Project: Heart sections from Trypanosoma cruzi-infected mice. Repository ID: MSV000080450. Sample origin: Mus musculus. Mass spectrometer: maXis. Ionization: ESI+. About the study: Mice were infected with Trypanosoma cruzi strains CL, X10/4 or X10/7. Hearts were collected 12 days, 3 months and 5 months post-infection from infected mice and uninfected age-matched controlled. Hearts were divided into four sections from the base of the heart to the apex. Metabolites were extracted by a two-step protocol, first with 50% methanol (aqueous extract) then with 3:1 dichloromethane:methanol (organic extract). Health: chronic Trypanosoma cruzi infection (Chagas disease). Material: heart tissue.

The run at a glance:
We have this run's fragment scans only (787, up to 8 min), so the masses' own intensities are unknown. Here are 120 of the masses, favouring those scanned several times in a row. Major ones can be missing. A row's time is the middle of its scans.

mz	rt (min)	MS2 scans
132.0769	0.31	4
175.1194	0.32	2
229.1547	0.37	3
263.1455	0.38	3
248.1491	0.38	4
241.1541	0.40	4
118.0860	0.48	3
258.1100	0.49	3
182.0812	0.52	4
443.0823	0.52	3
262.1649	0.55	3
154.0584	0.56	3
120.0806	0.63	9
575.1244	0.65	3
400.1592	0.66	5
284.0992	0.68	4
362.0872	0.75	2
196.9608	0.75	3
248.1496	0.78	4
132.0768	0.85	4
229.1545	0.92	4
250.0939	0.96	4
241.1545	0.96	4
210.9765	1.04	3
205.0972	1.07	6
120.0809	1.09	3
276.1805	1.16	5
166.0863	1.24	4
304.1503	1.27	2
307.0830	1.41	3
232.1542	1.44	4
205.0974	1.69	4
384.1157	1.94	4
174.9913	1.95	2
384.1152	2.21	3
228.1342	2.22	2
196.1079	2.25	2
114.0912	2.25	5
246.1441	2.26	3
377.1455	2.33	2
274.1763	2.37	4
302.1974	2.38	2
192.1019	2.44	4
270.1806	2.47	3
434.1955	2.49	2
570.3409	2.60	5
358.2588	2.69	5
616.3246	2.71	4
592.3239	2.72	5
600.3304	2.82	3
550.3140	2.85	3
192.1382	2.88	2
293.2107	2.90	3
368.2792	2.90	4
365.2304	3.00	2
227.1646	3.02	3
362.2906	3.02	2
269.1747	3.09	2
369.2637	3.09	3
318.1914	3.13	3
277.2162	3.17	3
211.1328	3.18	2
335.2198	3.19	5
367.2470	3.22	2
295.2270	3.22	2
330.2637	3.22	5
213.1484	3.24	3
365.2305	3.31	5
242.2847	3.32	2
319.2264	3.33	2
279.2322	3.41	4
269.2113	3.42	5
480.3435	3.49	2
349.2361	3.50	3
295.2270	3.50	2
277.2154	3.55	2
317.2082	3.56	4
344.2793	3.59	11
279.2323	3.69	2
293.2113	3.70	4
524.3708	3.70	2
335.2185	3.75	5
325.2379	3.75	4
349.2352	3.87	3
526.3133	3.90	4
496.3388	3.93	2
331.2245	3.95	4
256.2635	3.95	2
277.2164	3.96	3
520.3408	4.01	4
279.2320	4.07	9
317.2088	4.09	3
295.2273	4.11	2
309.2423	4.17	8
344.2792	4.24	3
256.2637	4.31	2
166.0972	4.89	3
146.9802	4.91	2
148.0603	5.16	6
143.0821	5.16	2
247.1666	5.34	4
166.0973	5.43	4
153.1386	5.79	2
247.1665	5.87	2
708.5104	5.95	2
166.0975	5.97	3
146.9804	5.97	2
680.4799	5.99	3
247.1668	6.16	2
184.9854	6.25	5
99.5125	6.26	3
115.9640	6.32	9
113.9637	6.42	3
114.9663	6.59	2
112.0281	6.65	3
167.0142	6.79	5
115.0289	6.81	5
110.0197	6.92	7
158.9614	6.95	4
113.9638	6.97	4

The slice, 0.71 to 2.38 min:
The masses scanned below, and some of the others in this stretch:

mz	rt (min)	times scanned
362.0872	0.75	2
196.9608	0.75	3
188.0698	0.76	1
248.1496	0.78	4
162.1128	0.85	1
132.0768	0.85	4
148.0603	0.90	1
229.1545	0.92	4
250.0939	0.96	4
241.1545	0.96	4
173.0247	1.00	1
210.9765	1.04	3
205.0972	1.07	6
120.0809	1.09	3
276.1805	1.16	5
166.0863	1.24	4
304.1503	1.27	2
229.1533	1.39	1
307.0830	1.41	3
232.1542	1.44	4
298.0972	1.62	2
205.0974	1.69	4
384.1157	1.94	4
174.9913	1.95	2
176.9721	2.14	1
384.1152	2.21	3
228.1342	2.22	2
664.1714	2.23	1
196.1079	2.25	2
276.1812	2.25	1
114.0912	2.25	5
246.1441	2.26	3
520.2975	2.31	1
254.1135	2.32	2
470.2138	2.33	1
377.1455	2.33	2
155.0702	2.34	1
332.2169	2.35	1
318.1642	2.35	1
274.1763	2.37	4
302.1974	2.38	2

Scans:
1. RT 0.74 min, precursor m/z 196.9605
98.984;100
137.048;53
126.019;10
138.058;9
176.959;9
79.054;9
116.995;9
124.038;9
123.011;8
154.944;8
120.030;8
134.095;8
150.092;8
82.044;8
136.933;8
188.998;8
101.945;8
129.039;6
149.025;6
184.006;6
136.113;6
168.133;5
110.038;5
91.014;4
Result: Reads as inorganic or metal-containing ion. This scan alone may not settle the call.

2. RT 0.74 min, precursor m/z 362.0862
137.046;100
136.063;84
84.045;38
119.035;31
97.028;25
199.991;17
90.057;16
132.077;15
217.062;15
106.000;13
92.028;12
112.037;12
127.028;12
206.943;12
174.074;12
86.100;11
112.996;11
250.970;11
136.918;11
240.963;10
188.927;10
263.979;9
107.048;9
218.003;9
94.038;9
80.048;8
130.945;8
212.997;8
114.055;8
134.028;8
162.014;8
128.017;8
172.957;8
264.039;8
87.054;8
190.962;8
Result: Likely formula C11H16N5O7P ([M+H]+, ion C11H17N5O7P+).
Ranked candidates for C11H16N5O7P [M+H]+:
0.22 COP(=O)(O)OCC1OC(n2cnc3c(N)ncnc32)C(O)C1O
0.07 2'-O-methyladenosine 5'-monophosphate, COC1C(O)C(COP(=O)(O)O)OC1n1cnc2c(N)ncnc21
0.07 COC1C(COP(=O)(O)O)OC(n2cnc3c(N)ncnc32)C1O
0.05 COC1C(O)C(OCP(=O)(O)O)OC1n1cnc2c(N)ncnc21
0.59 other
Peak assignments:
m/z 84.045 C4H6NO+
m/z 97.028 C5H5O2+
m/z 114.055 C5H8NO2+
m/z 119.035 C5H3N4+
m/z 132.077 C4H10N3O2+
m/z 137.046 C5H5N4O+
m/z 206.943 C3N2O7P+
m/z 264.039 C7H11N3O6P+ (loss of C4H6N2O)

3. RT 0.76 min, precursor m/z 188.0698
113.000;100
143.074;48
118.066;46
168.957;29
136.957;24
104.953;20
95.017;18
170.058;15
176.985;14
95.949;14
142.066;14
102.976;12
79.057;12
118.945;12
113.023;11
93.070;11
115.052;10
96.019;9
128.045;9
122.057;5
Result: The ion is C11H10NO2+. This scan alone may not settle the call. Some main peaks are unassigned, so the spectrum may be mixed.

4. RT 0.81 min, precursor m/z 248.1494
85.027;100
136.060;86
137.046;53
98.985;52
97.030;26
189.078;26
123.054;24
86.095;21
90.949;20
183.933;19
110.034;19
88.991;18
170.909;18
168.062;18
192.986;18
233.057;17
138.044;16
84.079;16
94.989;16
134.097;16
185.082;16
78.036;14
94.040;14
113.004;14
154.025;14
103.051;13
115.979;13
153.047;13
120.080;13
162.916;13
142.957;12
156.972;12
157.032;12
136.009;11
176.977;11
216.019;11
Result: Tentative composition C11H22NO5+. This scan alone may not settle the call. Some main peaks are unassigned, so the spectrum may be mixed.

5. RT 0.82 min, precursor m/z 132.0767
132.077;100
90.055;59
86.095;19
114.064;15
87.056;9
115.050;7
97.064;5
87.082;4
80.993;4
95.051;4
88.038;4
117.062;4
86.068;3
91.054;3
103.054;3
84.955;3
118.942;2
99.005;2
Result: [M+H]+ of C4H9N3O2, probably Creatine, CN(CC(=O)O)C(=N)N. Likely class: Carboxylic acids and derivatives. This scan alone may not settle the call.
Ranked candidates for C4H9N3O2 [M+H]+:
0.79 Creatine, CN(CC(=O)O)C(=N)N
0.03 2-carbamimidamidopropanoic acid, CC(NC(=N)N)C(=O)O
0.18 other
Peak assignments:
m/z 90.055 C3H8NO2+ (loss of CH2N2)
m/z 115.050 C4H7N2O2+ (loss of NH3)
m/z 132.077 C4H10N3O2+ (precursor)

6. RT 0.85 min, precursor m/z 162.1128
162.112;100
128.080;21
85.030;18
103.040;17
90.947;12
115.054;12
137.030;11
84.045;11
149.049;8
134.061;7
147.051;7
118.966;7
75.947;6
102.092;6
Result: Tentative composition C7H16NO3+.

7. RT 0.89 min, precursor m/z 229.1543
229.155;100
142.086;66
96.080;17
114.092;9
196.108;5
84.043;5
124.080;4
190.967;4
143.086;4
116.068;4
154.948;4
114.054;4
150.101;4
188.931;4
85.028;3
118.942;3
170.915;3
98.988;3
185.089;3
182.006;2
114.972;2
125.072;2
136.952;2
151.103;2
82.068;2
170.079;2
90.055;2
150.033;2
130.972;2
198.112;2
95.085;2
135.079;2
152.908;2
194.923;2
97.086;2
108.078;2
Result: Likely formula C11H20N2O3 ([M+H]+, ion C11H21N2O3+). This scan alone may not settle the call.
Peak assignments:
m/z 85.028 C4H5O2+
m/z 114.092 C6H12NO+
m/z 142.086 C7H12NO2+ (loss of C4H9NO)
m/z 229.155 C11H21N2O3+ (precursor)

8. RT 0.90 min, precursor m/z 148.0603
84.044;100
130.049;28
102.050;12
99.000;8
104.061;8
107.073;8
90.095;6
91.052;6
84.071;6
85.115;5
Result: [M+H]+ of C5H9NO4, probably glutamic acid, NC(CCC(=O)O)C(=O)O. Likely class: Carboxylic acids and derivatives. This scan alone may not settle the call.
Ranked candidates for C5H9NO4 [M+H]+:
0.74 glutamic acid, NC(CCC(=O)O)C(=O)O
0.04 4-amino-4-(dioxiran-3-yl)butanoic acid, NC(CCC(=O)O)C1OO1
0.22 other
Peak assignments:
m/z 84.044 C4H6NO+ (loss of CH2O2 + H2O)

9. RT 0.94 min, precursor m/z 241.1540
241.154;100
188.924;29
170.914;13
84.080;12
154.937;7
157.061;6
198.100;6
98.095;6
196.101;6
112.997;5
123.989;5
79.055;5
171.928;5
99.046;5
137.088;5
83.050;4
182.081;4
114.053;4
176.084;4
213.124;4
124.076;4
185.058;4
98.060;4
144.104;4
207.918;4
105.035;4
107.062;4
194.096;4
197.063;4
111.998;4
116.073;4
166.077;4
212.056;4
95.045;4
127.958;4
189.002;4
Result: Tentative composition C12H21N2O3+. This scan alone may not settle the call.

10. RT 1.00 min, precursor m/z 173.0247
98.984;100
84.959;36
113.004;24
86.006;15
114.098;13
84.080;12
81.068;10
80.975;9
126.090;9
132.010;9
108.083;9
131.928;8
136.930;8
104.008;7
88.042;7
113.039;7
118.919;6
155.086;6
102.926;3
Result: Losses from the precursor: C2H4O2 to 113.004. Low-mass fragments fit 113.039 C9H5+.

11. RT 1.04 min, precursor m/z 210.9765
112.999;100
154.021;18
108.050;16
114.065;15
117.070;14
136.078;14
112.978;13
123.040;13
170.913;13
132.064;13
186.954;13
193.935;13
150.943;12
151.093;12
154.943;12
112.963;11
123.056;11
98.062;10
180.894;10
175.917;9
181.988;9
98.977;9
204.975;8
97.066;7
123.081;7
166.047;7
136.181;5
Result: Losses from the precursor: H3PO4 to 112.999.

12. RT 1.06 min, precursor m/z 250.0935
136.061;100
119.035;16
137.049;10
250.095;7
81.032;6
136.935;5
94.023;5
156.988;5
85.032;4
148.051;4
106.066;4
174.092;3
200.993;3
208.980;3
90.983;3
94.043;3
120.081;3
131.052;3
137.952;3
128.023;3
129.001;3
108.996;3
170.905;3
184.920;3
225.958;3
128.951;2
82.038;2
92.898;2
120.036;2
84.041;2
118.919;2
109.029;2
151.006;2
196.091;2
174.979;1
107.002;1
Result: Likely formula C10H11N5O3 ([M+H]+, ion C10H12N5O3+). This scan alone may not settle the call.
Peak assignments:
m/z 119.035 C5H3N4+
m/z 136.061 C5H6N5+
m/z 250.095 C10H12N5O3+ (precursor)

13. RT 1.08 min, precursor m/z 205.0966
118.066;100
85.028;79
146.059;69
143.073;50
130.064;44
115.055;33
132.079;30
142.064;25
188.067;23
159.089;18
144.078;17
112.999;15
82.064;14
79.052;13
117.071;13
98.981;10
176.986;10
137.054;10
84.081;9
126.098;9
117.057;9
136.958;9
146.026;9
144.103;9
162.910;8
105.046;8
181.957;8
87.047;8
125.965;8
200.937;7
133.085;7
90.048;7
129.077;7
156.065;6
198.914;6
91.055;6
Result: [M+H]+ of C11H12N2O2; best candidate, uncertain: Tryptophan, NC(Cc1c[nH]c2ccccc12)C(=O)O.
Ranked candidates for C11H12N2O2 [M+H]+:
0.56 Tryptophan, NC(Cc1c[nH]c2ccccc12)C(=O)O
0.44 other
Peak assignments:
m/z 84.081 C5H10N+
m/z 85.028 C4H5O2+
m/z 91.055 C7H7+
m/z 115.055 C9H7+ (loss of C2H6N2O2)
m/z 118.066 C8H8N+ (loss of C3H5NO2)
m/z 130.064 C9H8N+ (loss of C2H5NO2)
m/z 143.073 C10H9N+•
m/z 146.059 C9H8NO+ (loss of C2H5NO)

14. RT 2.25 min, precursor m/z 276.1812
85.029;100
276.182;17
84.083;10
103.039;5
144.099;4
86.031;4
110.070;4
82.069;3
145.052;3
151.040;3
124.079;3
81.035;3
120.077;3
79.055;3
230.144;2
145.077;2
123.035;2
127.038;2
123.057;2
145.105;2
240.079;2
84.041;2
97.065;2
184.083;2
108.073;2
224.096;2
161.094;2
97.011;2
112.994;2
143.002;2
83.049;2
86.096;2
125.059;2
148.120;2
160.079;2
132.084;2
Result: The ion is C13H26NO5+.
Peak assignments:
m/z 85.029 C4H5O2+
m/z 103.039 C4H7O3+
m/z 276.182 C13H26NO5+ (precursor)

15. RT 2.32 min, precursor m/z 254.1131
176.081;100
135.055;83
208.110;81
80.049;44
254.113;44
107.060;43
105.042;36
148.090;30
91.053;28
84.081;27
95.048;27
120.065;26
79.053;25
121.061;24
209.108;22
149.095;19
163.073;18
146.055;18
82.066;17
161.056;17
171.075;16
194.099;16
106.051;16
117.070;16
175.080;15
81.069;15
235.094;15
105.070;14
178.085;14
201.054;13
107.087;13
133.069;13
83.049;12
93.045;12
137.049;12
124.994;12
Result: Likely formula C11H15N3O4 ([M+H]+, ion C11H16N3O4+).
Peak assignments:
m/z 79.053 C6H7+
m/z 80.049 C5H6N+
m/z 82.066 C5H8N+
m/z 83.049 C5H7O+
m/z 84.081 C5H10N+
m/z 91.053 C7H7+
m/z 93.045 C5H5N2+
m/z 95.048 C6H7O+
m/z 105.070 C8H9+
m/z 107.060 C6H7N2+
m/z 117.070 C9H9+
m/z 120.065 C4H10NO3+
m/z 121.061 C3H9N2O3+
m/z 135.055 C7H7N2O+
m/z 149.095 C8H11N3+•
m/z 161.056 C5H9N2O4+ (loss of C6H7N)
m/z 176.081 C9H10N3O+ (loss of C2H6O3)
m/z 235.094 C11H13N3O3+•
m/z 254.113 C11H16N3O4+ (precursor)

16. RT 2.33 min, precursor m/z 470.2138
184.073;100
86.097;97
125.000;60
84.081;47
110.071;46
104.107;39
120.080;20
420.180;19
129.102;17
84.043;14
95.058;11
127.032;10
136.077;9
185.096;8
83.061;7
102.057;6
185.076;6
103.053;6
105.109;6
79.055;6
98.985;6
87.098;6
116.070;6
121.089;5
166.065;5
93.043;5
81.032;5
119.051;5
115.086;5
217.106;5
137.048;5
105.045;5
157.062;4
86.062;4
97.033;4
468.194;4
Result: Tentatively the lipid PC 11:1;O2 (C19H36NO10P, [M+H]+).
Peak assignments:
m/z 79.055 C6H7+
m/z 84.081 C5H10N+
m/z 86.097 C5H12N+
m/z 104.107 C5H14NO+
m/z 116.070 C5H10NO2+
m/z 120.080 C8H10N+
m/z 125.000 C2H6O4P+
m/z 136.077 C8H10NO+
m/z 157.062 C4H14O4P+
m/z 166.065 C12H8N+
m/z 184.073 C5H15NO4P+
m/z 185.096 C13H13O+
m/z 420.180 C18H31NO8P+

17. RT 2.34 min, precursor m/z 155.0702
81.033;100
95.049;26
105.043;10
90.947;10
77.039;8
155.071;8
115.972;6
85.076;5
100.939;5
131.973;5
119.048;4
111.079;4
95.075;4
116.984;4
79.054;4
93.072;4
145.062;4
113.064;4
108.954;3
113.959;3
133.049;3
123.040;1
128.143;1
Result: The ion is C8H11O3+. This scan alone may not settle the call.
Ranked candidates for C8H10O3 [M+H]+:
0.15 methyl 3-(furan-2-yl)propanoate, COC(=O)CCc1ccco1
0.85 other
Peak assignments:
m/z 77.039 C6H5+ (loss of C2H6O3)
m/z 81.033 C5H5O+ (loss of C3H6O2)
m/z 95.049 C6H7O+ (loss of C2H4O2)
m/z 155.071 C8H11O3+ (precursor)

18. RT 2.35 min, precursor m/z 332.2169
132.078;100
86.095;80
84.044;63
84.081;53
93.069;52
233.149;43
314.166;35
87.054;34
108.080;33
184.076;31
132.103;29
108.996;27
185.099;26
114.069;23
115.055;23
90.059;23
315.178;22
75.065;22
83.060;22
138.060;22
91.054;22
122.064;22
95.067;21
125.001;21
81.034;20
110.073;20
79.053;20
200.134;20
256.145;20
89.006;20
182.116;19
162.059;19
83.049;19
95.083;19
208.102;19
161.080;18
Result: Low-mass fragments fit 132.103 C6H14NO2+, 115.055 C9H7+, 93.069 C7H9+, 91.054 C7H7+, 87.054 C3H7N2O+, 84.081 C5H10N+, 84.044 C4H6NO+, 83.060 C4H7N2+, 83.049 C5H7O+, 81.034 C5H5O+. Commonly read as 91.054 (benzyl or tropylium), 84.081 (lysine or pipecolate immonium), 84.044 (glutamate or glutamine fragment), though other structures fit.

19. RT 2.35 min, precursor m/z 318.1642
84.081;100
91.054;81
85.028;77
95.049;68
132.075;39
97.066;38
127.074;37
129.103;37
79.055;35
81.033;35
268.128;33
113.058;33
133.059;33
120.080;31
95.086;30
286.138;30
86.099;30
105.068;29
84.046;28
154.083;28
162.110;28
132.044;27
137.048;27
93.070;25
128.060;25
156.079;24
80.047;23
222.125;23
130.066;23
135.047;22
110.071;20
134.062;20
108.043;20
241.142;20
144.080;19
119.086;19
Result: Tentative composition C13H24N3O6+. This spectrum alone may not be enough to confirm it.
Ranked candidates for C13H23N3O6 [M+H]+:
0.08 Leu-Asp-Ala, CC(C)CC(N)C(=O)NC(CC(=O)O)C(=O)NC(C)C(=O)O
0.05 Ile-Asp-Ala, CCC(C)C(N)C(=O)NC(CC(=O)O)C(=O)NC(C)C(=O)O
0.87 other
Peak assignments:
m/z 79.055 C6H7+
m/z 81.033 C5H5O+
m/z 84.081 C5H10N+
m/z 85.028 C4H5O2+
m/z 91.054 C7H7+
m/z 93.070 C7H9+
m/z 95.049 C6H7O+
m/z 95.086 C7H11+
m/z 97.066 C6H9O+
m/z 110.071 C5H8N3+
m/z 119.086 C9H11+
m/z 120.080 C8H10N+
m/z 129.103 C6H13N2O+
m/z 132.044 C8H6NO+
m/z 137.048 C7H7NO2+•
m/z 154.083 C3H12N3O4+
m/z 241.142 C11H19N3O3+•
m/z 268.128 C12H18N3O4+
m/z 286.138 C12H20N3O5+ (loss of CH4O)

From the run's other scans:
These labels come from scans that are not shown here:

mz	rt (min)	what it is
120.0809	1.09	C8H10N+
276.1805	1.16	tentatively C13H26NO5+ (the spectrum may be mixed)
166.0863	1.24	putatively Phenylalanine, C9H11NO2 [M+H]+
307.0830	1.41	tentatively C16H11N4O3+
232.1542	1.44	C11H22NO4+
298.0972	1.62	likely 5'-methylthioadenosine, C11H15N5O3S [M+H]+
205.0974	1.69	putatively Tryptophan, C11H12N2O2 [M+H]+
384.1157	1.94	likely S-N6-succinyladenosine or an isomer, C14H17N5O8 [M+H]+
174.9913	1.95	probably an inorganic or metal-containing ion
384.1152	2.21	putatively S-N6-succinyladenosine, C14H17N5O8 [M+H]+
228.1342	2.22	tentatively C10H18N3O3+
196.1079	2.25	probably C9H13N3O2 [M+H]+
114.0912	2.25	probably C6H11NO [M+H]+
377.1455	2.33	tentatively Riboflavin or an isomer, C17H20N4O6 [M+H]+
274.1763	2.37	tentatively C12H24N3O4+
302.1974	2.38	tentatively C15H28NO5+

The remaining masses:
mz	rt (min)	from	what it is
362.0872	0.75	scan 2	probably C11H16N5O7P [M+H]+
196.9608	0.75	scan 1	probably an inorganic or metal-containing ion
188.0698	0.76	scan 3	probably C11H10NO2+ (the spectrum may be mixed)
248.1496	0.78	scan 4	tentatively C11H22NO5+ (the spectrum may be mixed)
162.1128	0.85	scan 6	tentatively C7H16NO3+
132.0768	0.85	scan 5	likely Creatine, C4H9N3O2 [M+H]+
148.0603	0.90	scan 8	likely glutamic acid, C5H9NO4 [M+H]+
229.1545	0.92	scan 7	probably C11H20N2O3 [M+H]+
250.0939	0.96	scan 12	probably C10H11N5O3 [M+H]+
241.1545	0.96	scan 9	tentatively C12H21N2O3+
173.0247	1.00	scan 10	unknown
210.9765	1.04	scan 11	unknown
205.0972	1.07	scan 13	tentatively Tryptophan, C11H12N2O2 [M+H]+
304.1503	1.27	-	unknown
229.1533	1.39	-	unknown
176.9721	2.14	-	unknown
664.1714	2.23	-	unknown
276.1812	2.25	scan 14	C13H26NO5+
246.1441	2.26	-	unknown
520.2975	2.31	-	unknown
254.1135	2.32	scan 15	probably C11H15N3O4 [M+H]+
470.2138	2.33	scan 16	tentatively PC 11:1;O2, C19H36NO10P [M+H]+
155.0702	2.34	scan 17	probably C8H11O3+
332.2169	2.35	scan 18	unknown
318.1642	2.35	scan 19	tentatively C13H24N3O6+